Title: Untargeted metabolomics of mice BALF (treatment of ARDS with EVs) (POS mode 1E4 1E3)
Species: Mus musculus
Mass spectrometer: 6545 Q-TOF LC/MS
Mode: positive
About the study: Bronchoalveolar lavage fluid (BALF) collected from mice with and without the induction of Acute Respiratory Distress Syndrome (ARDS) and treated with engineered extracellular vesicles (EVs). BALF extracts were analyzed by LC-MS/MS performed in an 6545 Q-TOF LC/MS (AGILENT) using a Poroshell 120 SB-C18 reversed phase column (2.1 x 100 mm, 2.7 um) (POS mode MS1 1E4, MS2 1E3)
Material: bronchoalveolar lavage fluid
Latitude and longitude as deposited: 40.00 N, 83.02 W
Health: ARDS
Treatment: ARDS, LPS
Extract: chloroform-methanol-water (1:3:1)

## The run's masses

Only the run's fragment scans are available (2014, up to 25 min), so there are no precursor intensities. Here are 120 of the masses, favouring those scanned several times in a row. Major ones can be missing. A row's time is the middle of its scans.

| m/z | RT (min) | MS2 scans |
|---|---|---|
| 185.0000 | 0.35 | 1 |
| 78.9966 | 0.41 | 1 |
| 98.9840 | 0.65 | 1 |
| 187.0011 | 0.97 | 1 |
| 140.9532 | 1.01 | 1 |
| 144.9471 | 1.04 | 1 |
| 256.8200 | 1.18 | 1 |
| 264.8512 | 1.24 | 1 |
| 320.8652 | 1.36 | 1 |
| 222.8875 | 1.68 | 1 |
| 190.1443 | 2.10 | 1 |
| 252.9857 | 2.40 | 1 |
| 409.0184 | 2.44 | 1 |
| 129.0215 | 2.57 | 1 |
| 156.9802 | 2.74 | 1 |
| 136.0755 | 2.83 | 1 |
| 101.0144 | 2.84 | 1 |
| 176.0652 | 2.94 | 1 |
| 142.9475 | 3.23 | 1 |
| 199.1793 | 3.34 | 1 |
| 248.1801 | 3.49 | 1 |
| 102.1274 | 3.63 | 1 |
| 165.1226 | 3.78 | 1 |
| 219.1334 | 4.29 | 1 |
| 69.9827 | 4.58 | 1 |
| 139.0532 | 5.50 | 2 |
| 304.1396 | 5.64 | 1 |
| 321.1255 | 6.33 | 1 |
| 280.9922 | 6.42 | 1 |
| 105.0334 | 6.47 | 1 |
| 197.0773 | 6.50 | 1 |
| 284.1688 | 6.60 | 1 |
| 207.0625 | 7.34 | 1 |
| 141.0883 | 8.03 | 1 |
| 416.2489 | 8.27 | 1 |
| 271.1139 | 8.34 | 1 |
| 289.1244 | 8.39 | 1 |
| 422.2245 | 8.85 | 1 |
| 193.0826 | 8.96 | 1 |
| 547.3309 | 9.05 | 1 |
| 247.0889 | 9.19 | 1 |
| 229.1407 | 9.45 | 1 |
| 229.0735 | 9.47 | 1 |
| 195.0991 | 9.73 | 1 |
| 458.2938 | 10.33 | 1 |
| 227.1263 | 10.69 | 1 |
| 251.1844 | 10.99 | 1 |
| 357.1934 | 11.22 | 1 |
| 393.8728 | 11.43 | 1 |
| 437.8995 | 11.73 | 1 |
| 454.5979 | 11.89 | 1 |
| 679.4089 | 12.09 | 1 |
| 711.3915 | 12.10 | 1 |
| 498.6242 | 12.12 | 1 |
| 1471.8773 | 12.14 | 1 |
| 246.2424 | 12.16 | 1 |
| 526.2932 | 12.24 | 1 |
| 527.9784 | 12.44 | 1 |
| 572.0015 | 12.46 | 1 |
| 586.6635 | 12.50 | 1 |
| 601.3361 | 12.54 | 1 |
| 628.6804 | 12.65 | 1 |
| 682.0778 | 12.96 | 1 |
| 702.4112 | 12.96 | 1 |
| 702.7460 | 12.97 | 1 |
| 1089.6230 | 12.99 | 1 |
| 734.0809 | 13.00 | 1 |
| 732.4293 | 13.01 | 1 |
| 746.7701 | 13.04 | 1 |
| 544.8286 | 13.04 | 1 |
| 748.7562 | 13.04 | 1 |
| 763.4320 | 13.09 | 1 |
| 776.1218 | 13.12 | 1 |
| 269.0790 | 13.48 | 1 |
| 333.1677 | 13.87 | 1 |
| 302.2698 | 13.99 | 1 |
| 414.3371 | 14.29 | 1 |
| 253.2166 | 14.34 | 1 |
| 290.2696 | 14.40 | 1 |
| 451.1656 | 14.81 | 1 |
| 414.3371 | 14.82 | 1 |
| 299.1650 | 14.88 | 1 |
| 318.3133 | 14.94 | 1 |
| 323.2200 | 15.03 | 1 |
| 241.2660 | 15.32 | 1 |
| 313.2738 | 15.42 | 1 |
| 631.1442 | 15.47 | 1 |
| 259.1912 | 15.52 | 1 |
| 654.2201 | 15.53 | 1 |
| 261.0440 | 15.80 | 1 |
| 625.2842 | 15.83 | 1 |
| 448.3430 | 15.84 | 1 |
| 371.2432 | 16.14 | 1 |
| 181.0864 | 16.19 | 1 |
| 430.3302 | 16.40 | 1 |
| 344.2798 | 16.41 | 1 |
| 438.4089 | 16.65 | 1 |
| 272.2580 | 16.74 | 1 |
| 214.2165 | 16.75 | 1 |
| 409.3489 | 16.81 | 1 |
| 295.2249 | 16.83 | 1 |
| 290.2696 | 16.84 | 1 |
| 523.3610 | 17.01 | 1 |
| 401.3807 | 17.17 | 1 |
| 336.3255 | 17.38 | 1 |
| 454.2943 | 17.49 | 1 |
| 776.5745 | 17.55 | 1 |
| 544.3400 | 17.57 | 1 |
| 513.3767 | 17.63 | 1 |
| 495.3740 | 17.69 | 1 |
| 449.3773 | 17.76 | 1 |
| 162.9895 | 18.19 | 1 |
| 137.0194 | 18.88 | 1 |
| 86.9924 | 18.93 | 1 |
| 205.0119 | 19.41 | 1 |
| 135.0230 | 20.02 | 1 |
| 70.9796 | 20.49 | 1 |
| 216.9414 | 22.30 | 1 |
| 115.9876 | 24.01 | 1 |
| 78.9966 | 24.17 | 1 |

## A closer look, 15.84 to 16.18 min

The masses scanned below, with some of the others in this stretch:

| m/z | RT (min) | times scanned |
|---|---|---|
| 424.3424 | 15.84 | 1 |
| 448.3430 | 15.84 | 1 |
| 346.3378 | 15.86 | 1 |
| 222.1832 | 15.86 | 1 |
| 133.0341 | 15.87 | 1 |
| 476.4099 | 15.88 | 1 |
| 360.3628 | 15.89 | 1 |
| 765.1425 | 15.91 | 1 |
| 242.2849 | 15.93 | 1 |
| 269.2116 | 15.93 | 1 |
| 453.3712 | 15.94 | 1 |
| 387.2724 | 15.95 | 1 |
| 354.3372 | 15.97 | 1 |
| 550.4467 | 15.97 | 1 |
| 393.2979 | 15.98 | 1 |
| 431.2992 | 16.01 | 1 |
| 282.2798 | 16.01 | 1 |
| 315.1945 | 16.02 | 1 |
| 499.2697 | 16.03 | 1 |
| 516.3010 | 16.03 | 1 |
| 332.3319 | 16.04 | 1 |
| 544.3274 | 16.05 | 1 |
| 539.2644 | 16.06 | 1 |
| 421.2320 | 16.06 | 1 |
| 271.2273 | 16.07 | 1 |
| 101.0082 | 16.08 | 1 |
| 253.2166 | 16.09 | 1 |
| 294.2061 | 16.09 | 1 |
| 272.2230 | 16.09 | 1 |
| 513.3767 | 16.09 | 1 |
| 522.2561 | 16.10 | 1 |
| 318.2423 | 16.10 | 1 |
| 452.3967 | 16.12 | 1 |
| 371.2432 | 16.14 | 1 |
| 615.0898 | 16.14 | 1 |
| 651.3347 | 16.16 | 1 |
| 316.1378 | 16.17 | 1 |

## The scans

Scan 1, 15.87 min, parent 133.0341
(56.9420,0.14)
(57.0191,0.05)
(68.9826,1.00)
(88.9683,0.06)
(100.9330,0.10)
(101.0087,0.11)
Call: Likely magnesium adduct ion: MgC3H9O4+.

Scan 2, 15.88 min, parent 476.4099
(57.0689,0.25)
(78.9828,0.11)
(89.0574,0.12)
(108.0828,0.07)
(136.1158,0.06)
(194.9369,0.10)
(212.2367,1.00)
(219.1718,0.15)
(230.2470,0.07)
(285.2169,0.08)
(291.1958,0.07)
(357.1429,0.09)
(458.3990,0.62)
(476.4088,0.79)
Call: Ion formula probably C30H54NO3+.
Assigned peaks:
- 476.4088: C30H54NO3+ (precursor)
- 458.3990: C30H52NO2+ loss of H2O
- 291.1958: C18H27O3+
- 230.2470: C14H32NO+
- 219.1718: C15H23O+
- 212.2367: C14H30N+
- 57.0689: C4H9+

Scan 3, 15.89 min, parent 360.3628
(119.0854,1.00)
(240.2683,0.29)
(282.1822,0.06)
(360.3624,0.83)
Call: Ion formula C25H46N+; adduct and structure open. This scan alone may not settle the call.
Assigned peaks:
- 360.3624: C25H46N+ (precursor)
- 240.2683: C16H34N+
- 119.0854: C9H11+

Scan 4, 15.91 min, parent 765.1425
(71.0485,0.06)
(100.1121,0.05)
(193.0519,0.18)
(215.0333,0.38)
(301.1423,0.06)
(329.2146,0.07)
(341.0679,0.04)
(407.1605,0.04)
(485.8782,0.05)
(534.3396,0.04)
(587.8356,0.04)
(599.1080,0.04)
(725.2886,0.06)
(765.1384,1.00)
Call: Ion formula probably C38H30NaO16+.
Assigned peaks:
- 765.1384: C38H30NaO16+ (precursor)
- 71.0485: C4H7O+
Ranked candidates for C38H30O16 [M+Na]+:
- 32% O=C(O)c1ccc(C(=O)OCCOC(=O)c2ccc(C(=O)OCCOC(=O)c3ccc(C(=O)OCCOC(=O)c4ccc(C(=O)O)cc4)cc3)cc2)cc1
- 68% other

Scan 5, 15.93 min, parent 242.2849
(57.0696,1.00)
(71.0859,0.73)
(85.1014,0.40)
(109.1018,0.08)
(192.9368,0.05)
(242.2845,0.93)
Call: Ion formula C16H36N+; adduct and structure open. Class: Organonitrogen compounds.
Assigned peaks:
- 242.2845: C16H36N+ (precursor)
- 85.1014: C6H13+
- 71.0859: C5H11+
- 57.0696: C4H9+

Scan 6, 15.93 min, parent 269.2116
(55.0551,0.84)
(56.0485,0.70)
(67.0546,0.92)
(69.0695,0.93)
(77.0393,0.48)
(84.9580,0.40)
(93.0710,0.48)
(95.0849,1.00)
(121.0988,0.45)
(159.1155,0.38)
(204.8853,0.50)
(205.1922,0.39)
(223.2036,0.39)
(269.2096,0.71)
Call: Ion formula probably C16H29O3+.
Assigned peaks:
- 269.2096: C16H29O3+ (precursor)
- 223.2036: C15H27O+ loss of CH2O2
- 205.1922: C15H25+ loss of CH2O2 + H2O
- 95.0849: C7H11+
- 93.0710: C7H9+
- 77.0393: C6H5+
- 69.0695: C5H9+
- 67.0546: C5H7+
- 55.0551: C4H7+

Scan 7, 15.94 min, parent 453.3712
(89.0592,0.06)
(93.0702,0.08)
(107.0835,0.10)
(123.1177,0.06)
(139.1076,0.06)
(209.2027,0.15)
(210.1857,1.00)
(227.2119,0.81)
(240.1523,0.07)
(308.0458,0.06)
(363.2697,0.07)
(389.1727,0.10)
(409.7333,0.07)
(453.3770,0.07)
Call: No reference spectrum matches. Tentative formulas, best first: C26H49N2O4+ 0.31.

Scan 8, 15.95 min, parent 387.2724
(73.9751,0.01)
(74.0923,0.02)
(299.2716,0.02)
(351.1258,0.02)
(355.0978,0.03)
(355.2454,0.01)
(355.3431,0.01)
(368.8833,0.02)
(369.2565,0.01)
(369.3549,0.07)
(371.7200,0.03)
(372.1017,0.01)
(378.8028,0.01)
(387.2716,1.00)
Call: Ion formula probably C19H40NaO6+. Another ion of the same compound would help confirm this.

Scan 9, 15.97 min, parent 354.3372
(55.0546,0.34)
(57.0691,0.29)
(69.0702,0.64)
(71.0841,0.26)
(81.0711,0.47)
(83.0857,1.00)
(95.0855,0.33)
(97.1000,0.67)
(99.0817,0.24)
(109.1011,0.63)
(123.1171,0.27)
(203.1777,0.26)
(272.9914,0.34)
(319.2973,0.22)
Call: C22H44NO2+; most likely C22H40O2 as [M+NH4]+. No structure assigned.
Assigned peaks:
- 319.2973: C22H39O+ loss of H2O + NH3
- 123.1171: C9H15+
- 109.1011: C8H13+
- 99.0817: C6H11O+
- 97.1000: C7H13+
- 95.0855: C7H11+
- 83.0857: C6H11+
- 81.0711: C6H9+
- 71.0841: C5H11+
- 69.0702: C5H9+
- 57.0691: C4H9+
- 55.0546: C4H7+

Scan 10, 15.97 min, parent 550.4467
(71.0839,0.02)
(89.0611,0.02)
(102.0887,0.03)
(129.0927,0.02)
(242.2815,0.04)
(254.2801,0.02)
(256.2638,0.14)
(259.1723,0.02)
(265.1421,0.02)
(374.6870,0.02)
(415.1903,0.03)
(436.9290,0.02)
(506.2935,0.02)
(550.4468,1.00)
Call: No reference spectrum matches. Formula: undetermined.

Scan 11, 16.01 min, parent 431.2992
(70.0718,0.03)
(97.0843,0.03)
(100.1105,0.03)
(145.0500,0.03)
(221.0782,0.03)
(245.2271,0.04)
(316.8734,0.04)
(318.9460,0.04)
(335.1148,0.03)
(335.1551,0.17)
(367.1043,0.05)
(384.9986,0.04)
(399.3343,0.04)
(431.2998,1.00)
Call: Ion formula probably C21H44NaO7+. Another ion of the same compound would help confirm this.

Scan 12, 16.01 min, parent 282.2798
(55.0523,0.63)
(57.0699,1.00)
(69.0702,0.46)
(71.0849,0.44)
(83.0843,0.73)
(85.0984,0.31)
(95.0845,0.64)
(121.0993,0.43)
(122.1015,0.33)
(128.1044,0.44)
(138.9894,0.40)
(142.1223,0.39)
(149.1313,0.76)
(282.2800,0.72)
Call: C18H36NO+; most likely C18H35NO as [M+H]+. No structure assigned.
Assigned peaks:
- 282.2800: C18H36NO+ (precursor)
- 149.1313: C11H17+
- 142.1223: C8H16NO+
- 121.0993: C9H13+
- 95.0845: C7H11+
- 83.0843: C6H11+
- 71.0849: C5H11+
- 69.0702: C5H9+
- 57.0699: C4H9+
- 55.0523: C4H7+

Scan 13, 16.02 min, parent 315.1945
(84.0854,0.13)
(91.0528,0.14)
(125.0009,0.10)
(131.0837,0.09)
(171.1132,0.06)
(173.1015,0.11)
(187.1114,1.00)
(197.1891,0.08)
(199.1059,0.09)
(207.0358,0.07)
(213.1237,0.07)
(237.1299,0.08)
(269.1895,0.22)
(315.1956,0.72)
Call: Tentatively CC(C)c1ccc2c(c1)C(=O)CC1C(C)(C(=O)O)CCCC21C or a related isomer (C20H26O3, [M+H]+).
Assigned peaks:
- 315.1956: C20H27O3+ (precursor)
- 269.1895: C19H25O+ loss of CH2O2
- 187.1114: C13H15O+
- 131.0837: C10H11+
- 91.0528: C7H7+
Ranked candidates for C20H26O3 [M+H]+:
- 45% CC(C)c1ccc2c(c1)C(=O)CC1C(C)(C(=O)O)CCCC21C
- 55% other

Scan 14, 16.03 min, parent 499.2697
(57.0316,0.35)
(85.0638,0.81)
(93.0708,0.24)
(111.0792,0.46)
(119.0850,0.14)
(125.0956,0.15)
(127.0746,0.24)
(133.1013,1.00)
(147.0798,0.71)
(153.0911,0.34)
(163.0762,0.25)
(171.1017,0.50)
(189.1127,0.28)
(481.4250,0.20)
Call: Ion formula probably C29H39O7+. Another ion of the same compound would help confirm this.
Assigned peaks:
- 189.1127: C9H17O4+
- 171.1017: C9H15O3+
- 163.0762: C10H11O2+
- 153.0911: C9H13O2+
- 147.0798: C10H11O+
- 133.1013: C10H13+
- 127.0746: C7H11O2+
- 125.0956: C8H13O+
- 119.0850: C9H11+
- 111.0792: C7H11O+
- 93.0708: C7H9+
- 85.0638: C5H9O+
- 57.0316: C3H5O+

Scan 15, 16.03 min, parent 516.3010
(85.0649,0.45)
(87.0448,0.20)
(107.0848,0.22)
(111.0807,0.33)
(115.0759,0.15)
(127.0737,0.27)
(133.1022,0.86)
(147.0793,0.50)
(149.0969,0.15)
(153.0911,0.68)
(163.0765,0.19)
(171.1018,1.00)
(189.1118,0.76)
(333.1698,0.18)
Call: C29H42NO7+; most likely C29H38O7 as [M+NH4]+. No structure assigned. This scan alone may not settle the call.
Assigned peaks:
- 333.1698: C19H25O5+
- 189.1118: C9H17O4+
- 171.1018: C9H15O3+
- 163.0765: C10H11O2+
- 153.0911: C9H13O2+
- 149.0969: C10H13O+
- 147.0793: C10H11O+
- 133.1022: C10H13+
- 127.0737: C7H11O2+
- 115.0759: C6H11O2+
- 111.0807: C7H11O+
- 107.0848: C8H11+
- 87.0448: C4H7O2+
- 85.0649: C5H9O+

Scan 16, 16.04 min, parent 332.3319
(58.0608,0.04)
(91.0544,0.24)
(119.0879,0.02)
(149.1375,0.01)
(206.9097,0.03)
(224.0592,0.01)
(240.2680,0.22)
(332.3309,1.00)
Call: Tentatively Benzyl-dimethyl-tetradecylammonium, CCCCCCCCCCCCCC[N+](C)(C)Cc1ccccc1 or a related isomer (C23H42N, [M]+). Class: Benzene and substituted derivatives.
Assigned peaks:
- 332.3309: C23H42N+ (precursor)
- 240.2680: C16H34N+ loss of C7H8
- 91.0544: C7H7+

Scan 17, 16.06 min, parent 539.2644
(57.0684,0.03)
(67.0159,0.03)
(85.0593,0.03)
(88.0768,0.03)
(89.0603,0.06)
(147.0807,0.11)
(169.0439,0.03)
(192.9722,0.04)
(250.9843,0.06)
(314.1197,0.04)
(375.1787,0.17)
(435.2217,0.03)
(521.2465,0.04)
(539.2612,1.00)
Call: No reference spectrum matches. Formula: undetermined.

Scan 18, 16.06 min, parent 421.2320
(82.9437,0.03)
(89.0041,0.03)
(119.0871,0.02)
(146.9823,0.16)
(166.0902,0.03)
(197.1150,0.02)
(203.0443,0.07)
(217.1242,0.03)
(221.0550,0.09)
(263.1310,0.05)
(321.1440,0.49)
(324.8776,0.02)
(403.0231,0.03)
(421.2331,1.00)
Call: C18H39NaO7P+; most likely C18H39O7P as [M+Na]+. No structure assigned. Class: Organic phosphoric acids and derivatives.
Assigned peaks:
- 421.2331: C18H39NaO7P+ (precursor)
- 321.1440: C12H27NaO6P+
Ranked candidates for C18H39O7P [M+Na]+:
- 16% Tri(butoxyethyl)phosphate, CCCCOCCOP(=O)(OCCOCCCC)OCCOCCCC
- 84% other

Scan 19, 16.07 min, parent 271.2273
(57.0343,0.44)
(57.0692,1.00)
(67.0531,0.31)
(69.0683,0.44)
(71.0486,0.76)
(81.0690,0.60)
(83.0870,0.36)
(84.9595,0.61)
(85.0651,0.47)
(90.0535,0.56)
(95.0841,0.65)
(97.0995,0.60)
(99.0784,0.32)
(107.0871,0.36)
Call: Ion formula probably C16H31O3+.
Assigned peaks:
- 99.0784: C6H11O+
- 97.0995: C7H13+
- 95.0841: C7H11+
- 85.0651: C5H9O+
- 83.0870: C6H11+
- 81.0690: C6H9+
- 71.0486: C4H7O+
- 69.0683: C5H9+
- 67.0531: C5H7+
- 57.0692: C4H9+
- 57.0343: C3H5O+

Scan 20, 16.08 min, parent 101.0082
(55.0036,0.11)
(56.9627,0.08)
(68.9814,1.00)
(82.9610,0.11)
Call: Likely inorganic or metal-containing ion.

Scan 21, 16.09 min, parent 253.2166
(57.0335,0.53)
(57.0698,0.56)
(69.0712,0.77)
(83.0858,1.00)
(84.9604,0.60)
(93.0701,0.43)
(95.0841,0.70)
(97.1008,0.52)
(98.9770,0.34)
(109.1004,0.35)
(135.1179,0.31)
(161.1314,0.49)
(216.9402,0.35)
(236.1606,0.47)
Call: Ion formula probably C16H29O2+.
Assigned peaks:
- 135.1179: C10H15+
- 109.1004: C8H13+
- 97.1008: C7H13+
- 95.0841: C7H11+
- 93.0701: C7H9+
- 83.0858: C6H11+
- 69.0712: C5H9+
- 57.0698: C4H9+
- 57.0335: C3H5O+

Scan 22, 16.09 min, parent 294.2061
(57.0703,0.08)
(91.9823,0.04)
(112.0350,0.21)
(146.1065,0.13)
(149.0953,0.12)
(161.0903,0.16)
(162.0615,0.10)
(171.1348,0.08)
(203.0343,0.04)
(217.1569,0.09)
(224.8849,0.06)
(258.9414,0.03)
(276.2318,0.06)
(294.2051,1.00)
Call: Ion formula probably C17H28NO3+. This scan alone may not settle the call.

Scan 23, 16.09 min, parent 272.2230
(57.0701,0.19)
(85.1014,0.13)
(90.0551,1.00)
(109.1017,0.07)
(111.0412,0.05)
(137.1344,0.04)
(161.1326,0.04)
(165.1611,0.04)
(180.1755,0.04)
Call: C15H30NO3+; most likely C15H29NO3 as [M+H]+. No structure assigned. Class: Carboxylic acids and derivatives.
Assigned peaks:
- 180.1755: C12H22N+ loss of C3H8O3
- 161.1326: C12H17+
- 109.1017: C8H13+
- 90.0551: C3H8NO2+
- 85.1014: C6H13+
- 57.0701: C4H9+

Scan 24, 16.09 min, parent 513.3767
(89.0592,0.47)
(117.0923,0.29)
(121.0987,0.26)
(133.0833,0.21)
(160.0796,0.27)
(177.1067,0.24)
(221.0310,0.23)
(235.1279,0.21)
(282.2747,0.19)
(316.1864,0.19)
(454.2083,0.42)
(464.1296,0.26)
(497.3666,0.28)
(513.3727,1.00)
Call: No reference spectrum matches. Formula: undetermined.

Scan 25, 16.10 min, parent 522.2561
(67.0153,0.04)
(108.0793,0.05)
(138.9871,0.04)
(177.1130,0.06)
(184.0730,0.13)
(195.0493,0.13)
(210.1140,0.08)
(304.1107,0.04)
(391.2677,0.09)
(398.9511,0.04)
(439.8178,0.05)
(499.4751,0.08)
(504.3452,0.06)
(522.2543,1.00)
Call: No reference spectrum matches. Formula: undetermined.

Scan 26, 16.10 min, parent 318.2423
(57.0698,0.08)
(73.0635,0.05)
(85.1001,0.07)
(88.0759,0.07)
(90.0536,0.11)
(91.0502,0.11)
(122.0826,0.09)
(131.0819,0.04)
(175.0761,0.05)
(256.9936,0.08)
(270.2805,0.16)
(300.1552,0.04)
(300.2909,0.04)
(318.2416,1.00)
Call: Ion formula probably C20H32NO2+.

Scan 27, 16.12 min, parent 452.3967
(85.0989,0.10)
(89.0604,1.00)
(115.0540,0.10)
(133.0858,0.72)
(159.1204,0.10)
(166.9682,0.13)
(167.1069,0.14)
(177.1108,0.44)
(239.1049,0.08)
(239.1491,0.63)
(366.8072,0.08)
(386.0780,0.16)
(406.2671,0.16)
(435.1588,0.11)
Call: Ion formula probably C24H54NO6+. This scan alone may not settle the call.
Assigned peaks:
- 239.1491: C10H23O6+
- 167.1069: C10H15O2+
- 115.0540: C9H7+
Ranked candidates for C24H50O6 [M+NH4]+:
- 27% CCCCCCCCCCCCCCOCCOCCOCCOCCOCCO
- 5% CCCCCCCCCCOCCOCCOCCOCCOCCOCCCC
- 68% other

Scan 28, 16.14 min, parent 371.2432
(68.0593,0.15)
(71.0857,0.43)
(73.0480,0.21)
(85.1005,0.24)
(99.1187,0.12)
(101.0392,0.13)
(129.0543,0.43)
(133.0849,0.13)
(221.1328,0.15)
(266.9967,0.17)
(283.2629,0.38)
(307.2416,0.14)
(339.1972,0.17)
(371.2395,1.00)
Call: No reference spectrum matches. Formula: undetermined.

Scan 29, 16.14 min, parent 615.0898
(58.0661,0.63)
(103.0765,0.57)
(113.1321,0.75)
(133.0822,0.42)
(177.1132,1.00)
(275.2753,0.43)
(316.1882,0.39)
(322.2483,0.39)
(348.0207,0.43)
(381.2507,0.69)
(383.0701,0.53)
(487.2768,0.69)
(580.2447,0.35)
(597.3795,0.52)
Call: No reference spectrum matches. Formula: undetermined.

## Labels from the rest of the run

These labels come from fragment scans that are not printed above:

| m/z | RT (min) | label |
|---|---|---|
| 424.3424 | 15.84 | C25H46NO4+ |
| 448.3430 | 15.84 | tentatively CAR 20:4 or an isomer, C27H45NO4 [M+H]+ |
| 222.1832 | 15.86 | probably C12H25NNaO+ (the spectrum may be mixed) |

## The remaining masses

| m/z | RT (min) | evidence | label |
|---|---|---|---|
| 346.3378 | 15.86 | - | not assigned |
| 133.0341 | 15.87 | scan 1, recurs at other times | probably a magnesium adduct ion (perhaps background, or a peak's tail) |
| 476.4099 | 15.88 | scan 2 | tentatively C30H54NO3+ |
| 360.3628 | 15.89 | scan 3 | probably C25H46N+ |
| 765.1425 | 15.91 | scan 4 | tentatively C38H30NaO16+ |
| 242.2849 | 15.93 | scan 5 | C16H36N+ |
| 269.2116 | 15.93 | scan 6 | tentatively C16H29O3+ |
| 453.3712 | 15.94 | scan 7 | not assigned |
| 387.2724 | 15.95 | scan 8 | tentatively C19H40NaO6+ |
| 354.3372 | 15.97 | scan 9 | probably C22H40O2 [M+NH4]+ |
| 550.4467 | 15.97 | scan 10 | not assigned |
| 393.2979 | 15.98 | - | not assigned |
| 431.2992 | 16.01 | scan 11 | tentatively C21H44NaO7+ |
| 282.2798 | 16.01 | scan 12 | probably C18H35NO [M+H]+ |
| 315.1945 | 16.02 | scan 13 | tentatively CC(C)c1ccc2c(c1)C(=O)CC1C(C)(C(=O)O)CCCC21C or an isomer, C20H26O3 [M+H]+ |
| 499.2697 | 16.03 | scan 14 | tentatively C29H39O7+ |
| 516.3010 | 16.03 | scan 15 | probably C29H38O7 [M+NH4]+ |
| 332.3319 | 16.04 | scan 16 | tentatively Benzyl-dimethyl-tetradecylammonium or an isomer, C23H42N [M]+, usually a lab contaminant |
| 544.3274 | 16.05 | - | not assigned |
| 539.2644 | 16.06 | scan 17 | not assigned |
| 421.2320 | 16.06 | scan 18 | probably C18H39O7P [M+Na]+ |
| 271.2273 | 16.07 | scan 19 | tentatively C16H31O3+ |
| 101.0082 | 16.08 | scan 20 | probably an inorganic or metal-containing ion |
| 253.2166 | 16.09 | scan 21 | tentatively C16H29O2+ |
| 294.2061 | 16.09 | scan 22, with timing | tentatively C17H28NO3+, though it may just be [M+Na]+ of the molecule that gives 272.2230 (C15H29NO3) |
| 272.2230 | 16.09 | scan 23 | probably C15H29NO3 [M+H]+ |
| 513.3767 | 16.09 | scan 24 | not assigned |
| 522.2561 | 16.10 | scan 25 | not assigned |
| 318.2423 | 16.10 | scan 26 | tentatively C20H32NO2+ |
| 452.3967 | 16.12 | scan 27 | tentatively C24H54NO6+ |
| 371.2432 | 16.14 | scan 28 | not assigned |
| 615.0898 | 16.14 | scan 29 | not assigned |
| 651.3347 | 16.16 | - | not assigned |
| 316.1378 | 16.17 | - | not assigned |